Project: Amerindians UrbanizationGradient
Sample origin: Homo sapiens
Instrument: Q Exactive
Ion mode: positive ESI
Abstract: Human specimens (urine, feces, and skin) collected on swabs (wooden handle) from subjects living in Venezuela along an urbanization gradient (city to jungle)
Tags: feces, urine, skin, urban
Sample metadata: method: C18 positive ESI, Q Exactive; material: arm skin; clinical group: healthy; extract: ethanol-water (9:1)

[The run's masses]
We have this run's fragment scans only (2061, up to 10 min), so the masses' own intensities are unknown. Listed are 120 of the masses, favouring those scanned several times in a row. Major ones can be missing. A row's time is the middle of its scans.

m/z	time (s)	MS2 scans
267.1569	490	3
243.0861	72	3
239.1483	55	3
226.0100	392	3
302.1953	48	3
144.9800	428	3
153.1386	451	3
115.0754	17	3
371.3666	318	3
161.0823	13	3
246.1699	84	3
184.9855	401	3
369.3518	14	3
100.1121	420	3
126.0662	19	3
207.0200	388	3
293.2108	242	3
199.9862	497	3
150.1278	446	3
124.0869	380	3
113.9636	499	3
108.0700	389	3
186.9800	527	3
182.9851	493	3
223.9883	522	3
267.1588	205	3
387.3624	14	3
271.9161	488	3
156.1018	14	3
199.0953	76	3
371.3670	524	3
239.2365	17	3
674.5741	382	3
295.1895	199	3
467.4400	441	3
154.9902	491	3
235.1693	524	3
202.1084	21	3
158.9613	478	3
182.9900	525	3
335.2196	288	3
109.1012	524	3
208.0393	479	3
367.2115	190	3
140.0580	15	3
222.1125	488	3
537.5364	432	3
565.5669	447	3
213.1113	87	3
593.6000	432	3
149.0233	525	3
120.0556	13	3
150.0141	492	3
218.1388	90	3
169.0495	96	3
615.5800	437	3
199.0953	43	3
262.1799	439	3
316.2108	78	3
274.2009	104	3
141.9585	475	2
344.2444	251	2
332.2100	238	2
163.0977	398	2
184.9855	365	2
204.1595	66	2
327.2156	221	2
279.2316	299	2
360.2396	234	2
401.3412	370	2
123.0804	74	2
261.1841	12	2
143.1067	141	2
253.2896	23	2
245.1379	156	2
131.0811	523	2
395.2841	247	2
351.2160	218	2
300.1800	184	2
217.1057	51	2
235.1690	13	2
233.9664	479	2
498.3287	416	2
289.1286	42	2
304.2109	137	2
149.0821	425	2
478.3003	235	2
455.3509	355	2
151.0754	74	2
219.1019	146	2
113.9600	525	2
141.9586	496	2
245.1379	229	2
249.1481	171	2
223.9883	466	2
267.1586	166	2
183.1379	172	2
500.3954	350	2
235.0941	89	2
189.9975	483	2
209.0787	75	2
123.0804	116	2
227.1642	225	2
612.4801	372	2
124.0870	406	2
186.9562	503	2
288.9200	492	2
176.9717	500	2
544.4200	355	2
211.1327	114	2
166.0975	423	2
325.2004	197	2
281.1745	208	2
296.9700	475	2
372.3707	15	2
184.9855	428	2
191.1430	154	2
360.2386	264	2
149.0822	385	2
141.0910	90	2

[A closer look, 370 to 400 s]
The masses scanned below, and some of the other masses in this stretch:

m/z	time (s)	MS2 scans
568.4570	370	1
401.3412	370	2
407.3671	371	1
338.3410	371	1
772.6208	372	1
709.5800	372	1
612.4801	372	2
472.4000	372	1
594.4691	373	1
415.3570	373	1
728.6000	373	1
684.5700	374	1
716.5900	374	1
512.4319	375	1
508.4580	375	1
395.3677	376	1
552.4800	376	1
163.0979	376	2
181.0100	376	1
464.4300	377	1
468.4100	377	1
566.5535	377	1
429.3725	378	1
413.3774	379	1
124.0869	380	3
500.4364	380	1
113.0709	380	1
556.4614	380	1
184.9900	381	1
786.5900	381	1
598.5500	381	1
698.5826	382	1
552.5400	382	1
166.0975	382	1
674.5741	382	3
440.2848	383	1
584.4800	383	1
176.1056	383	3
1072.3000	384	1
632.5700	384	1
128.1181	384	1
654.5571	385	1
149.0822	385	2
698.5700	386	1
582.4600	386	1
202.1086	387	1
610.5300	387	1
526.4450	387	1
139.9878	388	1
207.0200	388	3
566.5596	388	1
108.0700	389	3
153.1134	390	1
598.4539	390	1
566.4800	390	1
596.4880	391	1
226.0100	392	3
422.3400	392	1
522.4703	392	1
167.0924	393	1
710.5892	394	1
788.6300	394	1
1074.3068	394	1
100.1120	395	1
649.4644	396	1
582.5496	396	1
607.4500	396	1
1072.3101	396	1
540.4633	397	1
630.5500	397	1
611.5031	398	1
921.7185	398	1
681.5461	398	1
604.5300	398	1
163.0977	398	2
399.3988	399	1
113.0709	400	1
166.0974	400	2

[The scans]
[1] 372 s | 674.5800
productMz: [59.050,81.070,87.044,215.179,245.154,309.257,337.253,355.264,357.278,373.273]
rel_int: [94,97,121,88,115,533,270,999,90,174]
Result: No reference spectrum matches. No confident formula. Fragments with one fitting formula: 87.044 C4H7O2+, 81.070 C6H9+, 59.050 C3H7O+.

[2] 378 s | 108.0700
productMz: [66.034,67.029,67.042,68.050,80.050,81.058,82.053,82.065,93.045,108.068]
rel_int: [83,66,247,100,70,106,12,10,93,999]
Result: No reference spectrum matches. No confident formula. Fragments with one fitting formula: 93.045 C5H5N2+, 80.050 C5H6N+, 68.050 C4H6N+, 67.029 C3H3N2+, 66.034 C4H4N+.

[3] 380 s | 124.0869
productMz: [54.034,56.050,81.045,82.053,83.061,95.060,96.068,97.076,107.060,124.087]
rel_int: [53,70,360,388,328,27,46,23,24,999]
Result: Composition C6H10N3+; not identified further.
Annotated peaks:
- 54.034 = C3H4N+ (C3H6N2 lost)
- 56.050 = C3H6N+ (C3H4N2 lost)
- 81.045 = C4H5N2+ (C2H5N lost)
- 83.061 = C4H7N2+ (C2H3N lost)
- 95.060 = C5H7N2+ (CH3N lost)
- 97.076 = C5H9N2+ (HCN lost)
- 107.060 = C6H7N2+ (NH3 lost)
- 124.087 = C6H10N3+ (precursor)

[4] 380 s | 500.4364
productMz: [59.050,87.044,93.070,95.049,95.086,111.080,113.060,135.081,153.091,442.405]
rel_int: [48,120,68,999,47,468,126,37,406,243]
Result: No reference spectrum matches. No confident formula. Fragments with one fitting formula: 95.049 C6H7O+, 93.070 C7H9+, 87.044 C4H7O2+.

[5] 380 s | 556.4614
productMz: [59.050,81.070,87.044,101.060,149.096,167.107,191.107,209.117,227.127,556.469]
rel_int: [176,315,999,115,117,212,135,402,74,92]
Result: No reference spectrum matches. No confident formula. Fragments with one fitting formula: 149.096 C10H13O+, 87.044 C4H7O2+, 81.070 C6H9+, 59.050 C3H7O+.

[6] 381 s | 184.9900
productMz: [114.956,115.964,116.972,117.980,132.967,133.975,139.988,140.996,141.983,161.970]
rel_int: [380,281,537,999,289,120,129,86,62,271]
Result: Likely inorganic or metal-containing ion.

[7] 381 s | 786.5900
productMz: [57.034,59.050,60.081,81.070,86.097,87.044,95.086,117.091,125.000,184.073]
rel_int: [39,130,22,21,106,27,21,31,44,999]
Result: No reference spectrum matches. No confident formula. Fragments with one fitting formula: 86.097 C5H12N+, 59.050 C3H7O+.

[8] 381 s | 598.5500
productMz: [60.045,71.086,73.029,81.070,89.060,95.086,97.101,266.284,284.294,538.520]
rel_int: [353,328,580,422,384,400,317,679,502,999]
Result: Ion formula probably C38H73NNaO2+. This ion alone may not settle the call.
Annotated peaks:
- 60.045 = C2H6NO+
- 71.086 = C5H11+
- 73.029 = C3H5O2+
- 81.070 = C6H9+
- 95.086 = C7H11+
- 97.101 = C7H13+
- 266.284 = C18H36N+
- 284.294 = C18H38NO+

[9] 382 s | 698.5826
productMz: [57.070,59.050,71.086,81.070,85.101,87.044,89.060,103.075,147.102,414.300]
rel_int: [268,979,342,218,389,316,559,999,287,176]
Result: Ion formula probably C37H80NO10+.
Chance of each structure for C37H76O10 [M+NH4]+:
- 0.38 CCCCCCCCCCCCCCCCCCOCCOCCOCCOCCOCCOCCOCCOCCOCCOC
- 0.62 not listed
Annotated peaks:
- 57.070 = C4H9+
- 59.050 = C3H7O+
- 71.086 = C5H11+
- 81.070 = C6H9+
- 85.101 = C6H13+
- 87.044 = C4H7O2+
- 103.075 = C5H11O2+
- 147.102 = C7H15O3+

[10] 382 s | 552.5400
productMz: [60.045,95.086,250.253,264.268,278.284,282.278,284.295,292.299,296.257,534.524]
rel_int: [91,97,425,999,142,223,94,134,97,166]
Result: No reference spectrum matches. No confident formula. Fragments with one fitting formula: 95.086 C7H11+, 60.045 C2H6NO+.

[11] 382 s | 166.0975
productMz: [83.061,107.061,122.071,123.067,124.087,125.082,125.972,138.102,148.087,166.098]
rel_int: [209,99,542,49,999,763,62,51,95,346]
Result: C8H12N3O+; most likely C8H11N3O as [M+H]+. No structure assigned.
Chance of each structure for C8H11N3O [M+H]+:
- 0.05 N-[(2-methylpyrimidin-4-yl)methyl]acetamide, CC(=O)NCc1ccnc(C)n1
- 0.05 CC(=O)Cc1cnc(C)nc1N (in silico)
- 0.03 Cc1ncc(CCC=O)c(N)n1 (in silico)
- 0.87 not listed
Annotated peaks:
- 83.061 = C4H7N2+ (C4H5NO lost)
- 107.061 = C6H7N2+ (C2H5NO lost)
- 122.071 = C6H8N3+ (C2H4O lost)
- 124.087 = C6H10N3+ (C2H2O lost)
- 138.102 = C7H12N3+ (CO lost)
- 148.087 = C8H10N3+ (H2O lost)
- 166.098 = C8H12N3O+ (precursor)

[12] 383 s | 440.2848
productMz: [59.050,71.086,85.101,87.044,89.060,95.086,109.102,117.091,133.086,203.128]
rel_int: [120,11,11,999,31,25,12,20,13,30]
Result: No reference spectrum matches. Candidate ion formulas, none certain: C20H42NO9+, score 0.87. The first would be C20H38O9 as [M+NH4]+. Under C20H42NO9+: peaks explained: 87.044 C4H7O2+, 59.050 C3H7O+.

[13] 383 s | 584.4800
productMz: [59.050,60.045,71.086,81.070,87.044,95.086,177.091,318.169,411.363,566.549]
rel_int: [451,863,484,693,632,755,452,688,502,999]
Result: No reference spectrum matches. No confident formula. Fragments with one fitting formula: 95.086 C7H11+, 87.044 C4H7O2+, 81.070 C6H9+, 71.086 C5H11+, 60.045 C2H6NO+, 59.050 C3H7O+.

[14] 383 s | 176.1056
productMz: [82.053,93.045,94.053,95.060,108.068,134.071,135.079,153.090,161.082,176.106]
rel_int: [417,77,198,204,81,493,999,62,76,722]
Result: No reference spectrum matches. No confident formula. Fragments with one fitting formula: 134.071 C7H8N3+.

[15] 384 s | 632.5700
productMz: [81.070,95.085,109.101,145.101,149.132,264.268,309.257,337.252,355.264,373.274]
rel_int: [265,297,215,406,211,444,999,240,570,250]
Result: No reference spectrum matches. No confident formula. Fragments with one fitting formula: 149.132 C11H17+, 145.101 C11H13+, 109.101 C8H13+, 95.085 C7H11+, 81.070 C6H9+.

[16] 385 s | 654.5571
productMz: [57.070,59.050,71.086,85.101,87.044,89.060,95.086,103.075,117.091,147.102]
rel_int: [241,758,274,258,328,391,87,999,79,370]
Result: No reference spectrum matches. Candidate ion formulas, none certain: C39H77NO4P+, score 0.14. Fragments with one fitting formula: 147.102 C7H15O3+, 103.075 C5H11O2+, 95.086 C7H11+, 89.060 C4H9O2+, 87.044 C4H7O2+, 85.101 C6H13+, 71.086 C5H11+, 59.050 C3H7O+, 57.070 C4H9+. Commonly read as 89.060 (polyethylene glycol unit), though other structures fit.

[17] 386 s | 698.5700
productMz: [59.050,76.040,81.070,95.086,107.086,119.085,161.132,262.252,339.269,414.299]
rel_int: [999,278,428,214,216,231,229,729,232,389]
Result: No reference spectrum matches. Candidate ion formulas, none certain: C44H76NO5+, score 0.42. Fragments with one fitting formula: 161.132 C12H17+, 119.085 C9H11+, 107.086 C8H11+, 95.086 C7H11+, 81.070 C6H9+, 76.040 C2H6NO2+, 59.050 C3H7O+.

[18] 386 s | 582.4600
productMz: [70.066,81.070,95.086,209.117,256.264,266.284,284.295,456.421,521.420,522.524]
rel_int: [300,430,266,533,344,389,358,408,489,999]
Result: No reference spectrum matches. No confident formula. Fragments with one fitting formula: 95.086 C7H11+, 81.070 C6H9+, 70.066 C4H8N+. Commonly read as 70.066 (proline immonium), though other structures fit.

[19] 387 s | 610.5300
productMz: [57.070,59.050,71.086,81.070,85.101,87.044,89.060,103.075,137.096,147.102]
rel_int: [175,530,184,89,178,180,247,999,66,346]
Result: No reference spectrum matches. No confident formula. Fragments with one fitting formula: 147.102 C7H15O3+, 103.075 C5H11O2+, 89.060 C4H9O2+, 87.044 C4H7O2+, 85.101 C6H13+, 81.070 C6H9+, 71.086 C5H11+, 59.050 C3H7O+, 57.070 C4H9+. Commonly read as 89.060 (polyethylene glycol unit), though other structures fit.

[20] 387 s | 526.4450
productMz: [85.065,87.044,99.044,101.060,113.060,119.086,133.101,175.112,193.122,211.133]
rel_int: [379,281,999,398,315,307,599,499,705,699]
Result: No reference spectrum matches. Candidate ion formulas, none certain: C31H60NO5+, score 0.73. Under C31H60NO5+: assigned product ions: 211.133 C12H19O3+, 193.122 C12H17O2+, 175.112 C12H15O+, 119.086 C9H11+, 113.060 C6H9O2+, 101.060 C5H9O2+, 99.044 C5H7O2+, 87.044 C4H7O2+, 85.065 C5H9O+.

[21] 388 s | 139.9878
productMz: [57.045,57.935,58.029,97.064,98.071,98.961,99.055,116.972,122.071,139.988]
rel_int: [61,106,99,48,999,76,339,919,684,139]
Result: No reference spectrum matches. No confident formula.

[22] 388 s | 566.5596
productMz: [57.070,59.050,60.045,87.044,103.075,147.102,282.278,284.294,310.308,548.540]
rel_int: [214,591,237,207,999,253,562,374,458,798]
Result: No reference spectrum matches. No confident formula. Fragments with one fitting formula: 87.044 C4H7O2+, 60.045 C2H6NO+, 59.050 C3H7O+, 57.070 C4H9+.

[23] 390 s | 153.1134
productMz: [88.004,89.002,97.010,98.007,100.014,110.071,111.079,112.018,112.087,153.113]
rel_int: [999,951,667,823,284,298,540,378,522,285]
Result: Ion formula probably C7H13N4+. Much of the strong signal is not assigned to this ion.

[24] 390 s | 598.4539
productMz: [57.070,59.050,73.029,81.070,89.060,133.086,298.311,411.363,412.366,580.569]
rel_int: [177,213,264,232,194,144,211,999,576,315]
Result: Ion formula probably C30H64NO10+. This scan alone may not settle the call.
Annotated peaks:
- 57.070 = C4H9+
- 59.050 = C3H7O+
- 73.029 = C3H5O2+
- 81.070 = C6H9+
- 89.060 = C4H9O2+
- 298.311 = C19H40NO+

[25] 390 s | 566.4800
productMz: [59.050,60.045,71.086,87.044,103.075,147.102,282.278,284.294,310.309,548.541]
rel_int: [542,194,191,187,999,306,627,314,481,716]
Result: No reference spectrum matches. No confident formula. Fragments with one fitting formula: 103.075 C5H11O2+, 87.044 C4H7O2+, 71.086 C5H11+, 60.045 C2H6NO+, 59.050 C3H7O+.

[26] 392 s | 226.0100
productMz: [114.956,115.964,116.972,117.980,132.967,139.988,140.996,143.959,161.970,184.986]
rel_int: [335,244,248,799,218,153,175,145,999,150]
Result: Likely inorganic or metal-containing ion.

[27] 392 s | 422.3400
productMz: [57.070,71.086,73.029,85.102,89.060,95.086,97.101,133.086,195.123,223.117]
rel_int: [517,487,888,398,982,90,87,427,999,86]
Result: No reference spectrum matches. No confident formula. Fragments with one fitting formula: 97.101 C7H13+, 95.086 C7H11+, 89.060 C4H9O2+, 85.102 C6H13+, 73.029 C3H5O2+, 71.086 C5H11+, 57.070 C4H9+. Commonly read as 89.060 (polyethylene glycol unit), though other structures fit.

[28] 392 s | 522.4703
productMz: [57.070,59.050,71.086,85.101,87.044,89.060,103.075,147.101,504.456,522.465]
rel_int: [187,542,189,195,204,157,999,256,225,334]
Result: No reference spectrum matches. No confident formula. Fragments with one fitting formula: 89.060 C4H9O2+, 87.044 C4H7O2+, 85.101 C6H13+, 71.086 C5H11+, 59.050 C3H7O+, 57.070 C4H9+. Commonly read as 89.060 (polyethylene glycol unit), though other structures fit.

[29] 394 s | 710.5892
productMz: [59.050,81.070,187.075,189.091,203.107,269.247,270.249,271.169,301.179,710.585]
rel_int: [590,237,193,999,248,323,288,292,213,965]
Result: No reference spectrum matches. Candidate ion formulas, none certain: C42H80NO7+, score 0.19. Fragments with one fitting formula: 81.070 C6H9+, 59.050 C3H7O+.

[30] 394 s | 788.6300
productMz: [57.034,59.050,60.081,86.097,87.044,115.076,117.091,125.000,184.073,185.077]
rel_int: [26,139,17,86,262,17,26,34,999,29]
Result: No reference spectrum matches. No confident formula. Fragments with one fitting formula: 87.044 C4H7O2+, 86.097 C5H12N+, 59.050 C3H7O+.

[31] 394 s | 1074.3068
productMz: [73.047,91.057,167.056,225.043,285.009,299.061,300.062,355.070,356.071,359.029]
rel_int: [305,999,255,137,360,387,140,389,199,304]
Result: Likely siloxane background ion.

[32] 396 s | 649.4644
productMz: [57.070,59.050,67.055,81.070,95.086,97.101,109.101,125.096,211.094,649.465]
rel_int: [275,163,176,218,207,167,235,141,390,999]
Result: Ion formula probably C36H66NaO8+.
Annotated peaks:
- 57.070 = C4H9+
- 59.050 = C3H7O+
- 67.055 = C5H7+
- 81.070 = C6H9+
- 95.086 = C7H11+
- 97.101 = C7H13+
- 109.101 = C8H13+
- 211.094 = C9H16NaO4+
- 649.465 = C36H66NaO8+ (precursor)

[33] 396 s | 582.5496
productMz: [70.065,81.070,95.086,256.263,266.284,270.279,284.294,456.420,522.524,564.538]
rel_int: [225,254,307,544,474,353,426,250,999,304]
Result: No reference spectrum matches. No confident formula. Precursor loses H2O to 564.538. Fragments with one fitting formula: 95.086 C7H11+, 81.070 C6H9+, 70.065 C4H8N+. Commonly read as 70.065 (proline immonium), though other structures fit.

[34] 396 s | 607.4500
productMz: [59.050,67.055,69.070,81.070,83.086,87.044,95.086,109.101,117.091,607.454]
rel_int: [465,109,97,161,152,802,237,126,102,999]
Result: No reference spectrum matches. Candidate ion formulas, none certain: C43H59O2+, score 0.74. The first would be C43H58O2 as [M+H]+. Under C43H59O2+: peaks explained: 117.091 C6H13O2+, 109.101 C8H13+, 95.086 C7H11+, 87.044 C4H7O2+, 83.086 C6H11+, 81.070 C6H9+, 69.070 C5H9+, 67.055 C5H7+, 59.050 C3H7O+.

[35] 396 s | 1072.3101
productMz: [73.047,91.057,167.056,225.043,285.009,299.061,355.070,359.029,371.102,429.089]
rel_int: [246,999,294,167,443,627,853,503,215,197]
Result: Likely siloxane background ion.

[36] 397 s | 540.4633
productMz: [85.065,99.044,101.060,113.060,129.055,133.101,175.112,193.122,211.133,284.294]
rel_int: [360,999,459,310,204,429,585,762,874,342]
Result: Ion formula probably C32H62NO5+.
Annotated peaks:
- 85.065 = C5H9O+
- 99.044 = C5H7O2+
- 101.060 = C5H9O2+
- 113.060 = C6H9O2+
- 129.055 = C6H9O3+
- 175.112 = C12H15O+
- 193.122 = C12H17O2+
- 211.133 = C12H19O3+
- 284.294 = C18H38NO+

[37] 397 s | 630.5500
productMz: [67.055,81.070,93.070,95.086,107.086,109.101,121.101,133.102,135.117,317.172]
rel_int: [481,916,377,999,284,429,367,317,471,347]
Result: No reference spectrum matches. Candidate ion formulas, none certain: C37H76NO4S+, score 0.10. Fragments with one fitting formula: 135.117 C10H15+, 109.101 C8H13+, 107.086 C8H11+, 95.086 C7H11+, 93.070 C7H9+, 81.070 C6H9+, 67.055 C5H7+.

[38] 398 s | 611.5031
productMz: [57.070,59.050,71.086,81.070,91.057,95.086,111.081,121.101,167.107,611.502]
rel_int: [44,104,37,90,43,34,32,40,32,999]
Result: Ion formula probably C40H67O4+.
Annotated peaks:
- 57.070 = C4H9+
- 59.050 = C3H7O+
- 71.086 = C5H11+
- 81.070 = C6H9+
- 95.086 = C7H11+
- 111.081 = C7H11O+
- 167.107 = C10H15O2+
- 611.502 = C40H67O4+ (precursor)

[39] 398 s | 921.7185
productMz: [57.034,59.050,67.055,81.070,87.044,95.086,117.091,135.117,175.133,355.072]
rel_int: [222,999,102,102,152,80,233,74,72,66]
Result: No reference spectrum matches. No confident formula. Fragments with one fitting formula: 135.117 C10H15+, 117.091 C6H13O2+, 95.086 C7H11+, 87.044 C4H7O2+, 81.070 C6H9+, 67.055 C5H7+, 59.050 C3H7O+, 57.034 C3H5O+.

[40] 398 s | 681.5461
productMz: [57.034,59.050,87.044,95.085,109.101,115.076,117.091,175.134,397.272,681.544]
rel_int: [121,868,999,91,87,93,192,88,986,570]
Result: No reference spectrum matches. No confident formula. Fragments with one fitting formula: 117.091 C6H13O2+, 115.076 C6H11O2+, 109.101 C8H13+, 95.085 C7H11+, 87.044 C4H7O2+, 59.050 C3H7O+, 57.034 C3H5O+.

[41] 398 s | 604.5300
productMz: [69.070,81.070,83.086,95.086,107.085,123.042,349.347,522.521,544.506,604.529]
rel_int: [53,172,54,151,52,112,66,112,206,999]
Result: Composition C38H70NO4+; not identified further. This scan alone may not settle the call.
Annotated peaks:
- 69.070 = C5H9+
- 81.070 = C6H9+
- 83.086 = C6H11+
- 95.086 = C7H11+
- 107.085 = C8H11+
- 349.347 = C24H45O+
- 604.529 = C38H70NO4+ (precursor)

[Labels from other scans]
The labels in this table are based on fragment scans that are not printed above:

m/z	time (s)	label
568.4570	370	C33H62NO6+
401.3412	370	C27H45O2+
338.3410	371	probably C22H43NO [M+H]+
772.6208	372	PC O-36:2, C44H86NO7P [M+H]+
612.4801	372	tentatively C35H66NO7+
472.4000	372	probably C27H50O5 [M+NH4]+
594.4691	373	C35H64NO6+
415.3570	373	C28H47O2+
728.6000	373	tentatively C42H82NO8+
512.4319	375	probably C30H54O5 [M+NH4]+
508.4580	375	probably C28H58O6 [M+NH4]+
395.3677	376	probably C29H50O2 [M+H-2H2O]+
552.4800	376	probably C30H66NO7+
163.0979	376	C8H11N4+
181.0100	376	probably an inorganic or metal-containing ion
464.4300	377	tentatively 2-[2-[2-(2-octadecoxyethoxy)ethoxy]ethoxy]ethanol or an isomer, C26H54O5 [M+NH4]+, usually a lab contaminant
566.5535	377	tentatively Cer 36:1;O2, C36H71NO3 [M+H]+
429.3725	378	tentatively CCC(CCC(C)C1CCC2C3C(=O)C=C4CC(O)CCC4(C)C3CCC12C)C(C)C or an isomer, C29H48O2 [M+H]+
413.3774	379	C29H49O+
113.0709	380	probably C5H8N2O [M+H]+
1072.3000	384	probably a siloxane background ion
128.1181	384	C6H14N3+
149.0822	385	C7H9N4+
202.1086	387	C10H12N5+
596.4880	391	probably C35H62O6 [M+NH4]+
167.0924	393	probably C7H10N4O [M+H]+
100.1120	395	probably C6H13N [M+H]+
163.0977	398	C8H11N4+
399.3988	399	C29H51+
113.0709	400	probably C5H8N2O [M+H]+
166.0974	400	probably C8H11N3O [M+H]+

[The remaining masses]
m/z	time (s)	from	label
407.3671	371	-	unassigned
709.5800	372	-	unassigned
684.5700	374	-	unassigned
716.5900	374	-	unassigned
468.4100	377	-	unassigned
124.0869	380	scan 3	C6H10N3+
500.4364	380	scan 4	unassigned
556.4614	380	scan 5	unassigned
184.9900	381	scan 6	probably an inorganic or metal-containing ion
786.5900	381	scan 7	unassigned
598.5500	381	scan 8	tentatively C38H73NNaO2+
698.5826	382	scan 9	tentatively C37H80NO10+
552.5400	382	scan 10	unassigned
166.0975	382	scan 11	probably C8H11N3O [M+H]+
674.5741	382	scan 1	unassigned
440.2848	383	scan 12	unassigned
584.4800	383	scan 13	unassigned
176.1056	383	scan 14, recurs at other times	unassigned (perhaps background, or a peak's tail)
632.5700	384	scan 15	unassigned
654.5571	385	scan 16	unassigned
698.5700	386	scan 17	unassigned
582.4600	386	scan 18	unassigned
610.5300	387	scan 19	unassigned
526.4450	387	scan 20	unassigned
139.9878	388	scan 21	unassigned
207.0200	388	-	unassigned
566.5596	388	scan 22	unassigned
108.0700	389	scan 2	unassigned
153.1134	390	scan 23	tentatively C7H13N4+ (the spectrum may be mixed)
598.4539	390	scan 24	tentatively C30H64NO10+
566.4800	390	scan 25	unassigned
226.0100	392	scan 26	probably an inorganic or metal-containing ion
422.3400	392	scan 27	unassigned
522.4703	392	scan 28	unassigned
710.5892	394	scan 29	unassigned
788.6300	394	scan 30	unassigned
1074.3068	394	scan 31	probably a siloxane background ion
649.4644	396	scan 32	tentatively C36H66NaO8+
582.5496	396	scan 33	unassigned
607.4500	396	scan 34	unassigned
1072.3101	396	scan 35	probably a siloxane background ion
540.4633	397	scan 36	tentatively C32H62NO5+
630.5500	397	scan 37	unassigned
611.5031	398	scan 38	tentatively C40H67O4+
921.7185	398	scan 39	unassigned
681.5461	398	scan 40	unassigned
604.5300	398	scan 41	probably C38H70NO4+